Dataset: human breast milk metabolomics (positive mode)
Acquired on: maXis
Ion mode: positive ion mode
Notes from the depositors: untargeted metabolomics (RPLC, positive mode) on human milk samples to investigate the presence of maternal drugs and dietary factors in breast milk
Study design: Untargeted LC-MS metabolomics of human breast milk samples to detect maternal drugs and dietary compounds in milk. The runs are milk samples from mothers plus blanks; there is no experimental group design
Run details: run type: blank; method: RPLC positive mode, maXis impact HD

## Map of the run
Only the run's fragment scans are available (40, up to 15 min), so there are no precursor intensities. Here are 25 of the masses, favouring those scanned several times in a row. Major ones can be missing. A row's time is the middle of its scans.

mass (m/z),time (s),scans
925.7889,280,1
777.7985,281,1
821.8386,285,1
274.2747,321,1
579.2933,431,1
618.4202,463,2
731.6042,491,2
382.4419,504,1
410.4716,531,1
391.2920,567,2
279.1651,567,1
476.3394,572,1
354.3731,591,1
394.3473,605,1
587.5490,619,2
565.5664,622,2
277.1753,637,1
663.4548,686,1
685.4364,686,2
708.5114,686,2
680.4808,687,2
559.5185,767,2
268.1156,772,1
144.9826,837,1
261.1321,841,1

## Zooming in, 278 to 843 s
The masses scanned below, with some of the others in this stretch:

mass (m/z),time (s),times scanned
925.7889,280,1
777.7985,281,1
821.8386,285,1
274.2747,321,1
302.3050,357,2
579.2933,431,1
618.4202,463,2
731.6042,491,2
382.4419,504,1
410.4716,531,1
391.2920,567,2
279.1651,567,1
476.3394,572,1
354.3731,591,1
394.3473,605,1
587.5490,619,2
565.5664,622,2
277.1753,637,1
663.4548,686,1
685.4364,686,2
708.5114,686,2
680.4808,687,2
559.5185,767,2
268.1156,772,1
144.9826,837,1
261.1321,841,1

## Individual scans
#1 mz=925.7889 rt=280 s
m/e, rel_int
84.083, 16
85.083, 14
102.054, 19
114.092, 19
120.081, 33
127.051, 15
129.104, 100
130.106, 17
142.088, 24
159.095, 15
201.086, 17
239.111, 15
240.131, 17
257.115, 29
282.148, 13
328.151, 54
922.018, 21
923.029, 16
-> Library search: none. No confident formula. Low-mass fragments fit 142.088 C7H12NO2+, 129.104 C6H13N2O+, 102.054 C4H8NO2+.

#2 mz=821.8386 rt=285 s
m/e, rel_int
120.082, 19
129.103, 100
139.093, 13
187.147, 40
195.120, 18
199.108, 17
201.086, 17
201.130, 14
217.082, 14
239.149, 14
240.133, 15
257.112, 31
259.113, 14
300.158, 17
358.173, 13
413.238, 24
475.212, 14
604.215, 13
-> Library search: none. No confident formula. Low-mass fragments fit 120.082 C8H10N+. Commonly read as 120.082 (phenylalanine immonium), though other structures fit.

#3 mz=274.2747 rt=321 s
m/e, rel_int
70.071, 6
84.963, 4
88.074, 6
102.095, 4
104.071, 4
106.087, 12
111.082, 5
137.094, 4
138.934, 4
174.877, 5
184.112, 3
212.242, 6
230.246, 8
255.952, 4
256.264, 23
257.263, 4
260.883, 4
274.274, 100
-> Tentative composition C16H36NO2+.

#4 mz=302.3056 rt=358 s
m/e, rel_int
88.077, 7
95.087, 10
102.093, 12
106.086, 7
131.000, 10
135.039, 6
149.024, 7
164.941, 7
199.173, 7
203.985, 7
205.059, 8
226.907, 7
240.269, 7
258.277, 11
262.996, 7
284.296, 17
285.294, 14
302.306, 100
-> Tentative composition C18H40NO2+.

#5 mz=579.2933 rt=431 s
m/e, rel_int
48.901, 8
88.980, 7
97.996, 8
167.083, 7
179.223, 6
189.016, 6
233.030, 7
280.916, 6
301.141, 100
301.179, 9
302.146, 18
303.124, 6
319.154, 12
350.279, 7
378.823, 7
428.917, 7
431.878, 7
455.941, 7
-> Tentatively Dibutyl phthalate, CCCCOC(=O)c1ccccc1C(=O)OCCCC or a related isomer (C16H22O4, [2M+Na]+). This ion alone may not settle the call. (p = 0.52).
Fragment ions:
  m/z 189.016 C8H6NaO4+

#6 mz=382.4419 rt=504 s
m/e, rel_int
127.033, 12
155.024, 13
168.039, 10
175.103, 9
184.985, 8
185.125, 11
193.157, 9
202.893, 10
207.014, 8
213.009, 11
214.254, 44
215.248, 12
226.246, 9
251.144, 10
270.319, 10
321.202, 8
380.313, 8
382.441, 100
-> Tentative composition C26H56N+.

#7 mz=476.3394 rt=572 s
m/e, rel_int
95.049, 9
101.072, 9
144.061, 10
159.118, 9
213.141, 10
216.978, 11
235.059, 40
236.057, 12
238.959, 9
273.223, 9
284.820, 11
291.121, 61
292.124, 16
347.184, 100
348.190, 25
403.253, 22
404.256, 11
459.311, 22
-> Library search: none. Candidate ion formulas, none certain: C28H46NO5+ 0.51. If C28H46NO5+: fragments: 459.311 C28H43O5+, 403.253 C24H35O5+, 347.184 C20H27O5+, 291.121 C16H19O5+, 273.223 C19H29O+, 236.057 C11H10NO5+, 235.059 C12H11O5+, 159.118 C12H15+, 95.049 C6H7O+. Precursor loses NH3 to 459.311.

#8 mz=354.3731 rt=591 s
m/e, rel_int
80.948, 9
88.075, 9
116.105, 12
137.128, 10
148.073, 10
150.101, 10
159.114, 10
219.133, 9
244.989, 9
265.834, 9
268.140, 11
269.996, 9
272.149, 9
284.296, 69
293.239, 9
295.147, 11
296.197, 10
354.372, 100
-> Tentative composition C23H48NO+. This scan alone may not settle the call.

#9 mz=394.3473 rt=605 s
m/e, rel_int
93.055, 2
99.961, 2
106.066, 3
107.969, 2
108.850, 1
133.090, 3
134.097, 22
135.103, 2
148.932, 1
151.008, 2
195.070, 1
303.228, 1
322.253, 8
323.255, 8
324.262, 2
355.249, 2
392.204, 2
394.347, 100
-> [M+H]+ of C28H43N; best candidate, uncertain: DODPA, CC(C)(C)CC(C)(C)c1ccc(Nc2ccc(C(C)(C)CC(C)(C)C)cc2)cc1. (p = 0.52). Class: Benzene and substituted derivatives.
Fragment ions:
  m/z 394.347 precursor
  m/z 322.253 C23H32N+
  m/z 134.097 C9H12N+
  m/z 106.066 C7H8N+
Chance of each structure for C28H43N [M+H]+:
  DODPA, CC(C)(C)CC(C)(C)c1ccc(Nc2ccc(C(C)(C)CC(C)(C)C)cc2)cc1, p=52%
  CCC(C)CC(C)(C)c1ccc(Nc2ccc(C(C)(C)CC(C)(C)C)cc2)cc1, p=6%
  something else, p=42%

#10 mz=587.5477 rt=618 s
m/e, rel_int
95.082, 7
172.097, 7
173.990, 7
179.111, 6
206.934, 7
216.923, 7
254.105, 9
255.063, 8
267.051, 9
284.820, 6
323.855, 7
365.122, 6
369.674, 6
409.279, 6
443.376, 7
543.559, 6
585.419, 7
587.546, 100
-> The ion is C36H72N2NaO2+. This ion alone may not settle the call.

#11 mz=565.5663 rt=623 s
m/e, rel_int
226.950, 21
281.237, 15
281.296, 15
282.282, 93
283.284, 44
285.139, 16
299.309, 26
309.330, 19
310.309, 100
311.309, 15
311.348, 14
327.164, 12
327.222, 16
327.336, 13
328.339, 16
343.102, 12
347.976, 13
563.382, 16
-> Tentative composition C36H73N2O2+.

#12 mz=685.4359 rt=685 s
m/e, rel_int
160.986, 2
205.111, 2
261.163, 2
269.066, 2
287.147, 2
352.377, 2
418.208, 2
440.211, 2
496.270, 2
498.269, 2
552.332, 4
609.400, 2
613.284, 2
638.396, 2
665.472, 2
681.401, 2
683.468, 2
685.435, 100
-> Tentative composition C42H63NaO4P+. This ion alone may not settle the call.

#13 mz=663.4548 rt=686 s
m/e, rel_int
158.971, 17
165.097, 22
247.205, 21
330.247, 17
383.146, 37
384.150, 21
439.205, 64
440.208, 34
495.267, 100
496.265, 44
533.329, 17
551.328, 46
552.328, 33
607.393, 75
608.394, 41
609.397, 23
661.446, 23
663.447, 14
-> Ion C42H64O4P+, likely [M+H]+ of C42H63O4P; structure open.

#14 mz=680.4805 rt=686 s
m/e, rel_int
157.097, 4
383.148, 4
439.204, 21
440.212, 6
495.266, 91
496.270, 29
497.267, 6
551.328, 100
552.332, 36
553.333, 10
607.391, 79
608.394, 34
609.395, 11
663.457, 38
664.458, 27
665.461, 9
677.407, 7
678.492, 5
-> Comes out with scan 13, and the two masses fit one molecule, C42H63O4P, as [M+H]+ there and [M+NH4]+ here. [M+NH4]+ of C42H63O4P, probably Tris(2,4-di-tert-butylphenyl)phosphate, CC(C)(C)c1ccc(OP(=O)(Oc2ccc(C(C)(C)C)cc2C(C)(C)C)Oc2ccc(C(C)(C)C)cc2C(C)(C)C)c(C(C)(C)C)c1. (p = 0.79).
Fragment ions:
  m/z 663.457 C42H64O4P+
  m/z 607.391 C38H56O4P+
  m/z 551.328 C34H48O4P+
  m/z 495.266 C30H40O4P+
  m/z 439.204 C26H32O4P+
Chance of each structure for C42H63O4P [M+NH4]+:
  Tris(2,4-di-tert-butylphenyl)phosphate, CC(C)(C)c1ccc(OP(=O)(Oc2ccc(C(C)(C)C)cc2C(C)(C)C)Oc2ccc(C(C)(C)C)cc2C(C)(C)C)c(C(C)(C)C)c1, p=79%
  something else, p=21%

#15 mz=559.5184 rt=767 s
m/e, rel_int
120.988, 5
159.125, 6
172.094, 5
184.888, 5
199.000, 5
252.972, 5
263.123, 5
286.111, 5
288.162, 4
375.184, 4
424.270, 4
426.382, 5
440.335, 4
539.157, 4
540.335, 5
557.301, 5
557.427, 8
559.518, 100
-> Tentative composition C34H68N2NaO2+. This ion alone may not settle the call.

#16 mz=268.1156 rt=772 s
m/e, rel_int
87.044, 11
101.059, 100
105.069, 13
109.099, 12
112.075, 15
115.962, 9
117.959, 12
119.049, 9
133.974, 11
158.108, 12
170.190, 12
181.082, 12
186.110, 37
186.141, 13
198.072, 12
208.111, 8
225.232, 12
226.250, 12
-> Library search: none. No confident formula. Low-mass fragments fit 87.044 C4H7O2+.

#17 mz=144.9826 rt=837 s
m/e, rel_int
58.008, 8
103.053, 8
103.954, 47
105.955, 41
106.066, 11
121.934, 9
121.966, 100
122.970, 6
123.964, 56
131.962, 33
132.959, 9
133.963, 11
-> Likely inorganic or metal-containing ion. (p = 0.80)

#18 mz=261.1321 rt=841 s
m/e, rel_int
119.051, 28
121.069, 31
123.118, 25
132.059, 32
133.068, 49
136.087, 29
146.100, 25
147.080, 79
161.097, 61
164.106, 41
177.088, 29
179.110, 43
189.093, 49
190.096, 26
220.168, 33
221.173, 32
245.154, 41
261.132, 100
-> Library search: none. Candidate ion formulas, none certain: C12H21O6+ 0.10. Low-mass fragments fit 123.118 C9H15+.

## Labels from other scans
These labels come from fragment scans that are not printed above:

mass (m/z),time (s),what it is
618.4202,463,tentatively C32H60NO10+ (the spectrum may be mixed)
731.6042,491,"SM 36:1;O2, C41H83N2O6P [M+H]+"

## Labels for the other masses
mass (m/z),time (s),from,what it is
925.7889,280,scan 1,no label
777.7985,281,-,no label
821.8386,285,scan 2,no label
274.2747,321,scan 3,tentatively C16H36NO2+
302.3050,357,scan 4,tentatively C18H40NO2+
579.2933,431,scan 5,"tentatively Dibutyl phthalate or an isomer, C16H22O4 [2M+Na]+, usually a lab contaminant"
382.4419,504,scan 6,tentatively C26H56N+
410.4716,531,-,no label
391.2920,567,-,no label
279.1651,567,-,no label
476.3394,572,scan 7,no label
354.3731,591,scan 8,tentatively C23H48NO+
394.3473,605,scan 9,"tentatively DODPA, C28H43N [M+H]+, usually a lab contaminant"
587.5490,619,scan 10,probably C36H72N2NaO2+
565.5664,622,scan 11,tentatively C36H73N2O2+
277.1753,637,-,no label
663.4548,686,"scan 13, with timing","probably [M+H]+ of the molecule that gives 680.4808 (likely Tris(2,4-di-tert-butylphenyl)phosphate), usually a lab contaminant"
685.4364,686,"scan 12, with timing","probably [M+Na]+ of the molecule that gives 680.4808 (likely Tris(2,4-di-tert-butylphenyl)phosphate), usually a lab contaminant"
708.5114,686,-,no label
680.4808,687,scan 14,"likely Tris(2,4-di-tert-butylphenyl)phosphate, C42H63O4P [M+NH4]+, usually a lab contaminant"
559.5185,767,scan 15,tentatively C34H68N2NaO2+
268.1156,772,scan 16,no label
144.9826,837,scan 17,probably an inorganic or metal-containing ion
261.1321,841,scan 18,no label

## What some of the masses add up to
- At 687 s, 3 masses probably come from one molecule, likely Tris(2,4-di-tert-butylphenyl)phosphate (C42H63O4P), usually a lab contaminant: 680.4808 [M+NH4]+, 663.4548 [M+H]+ and 685.4364 [M+Na]+.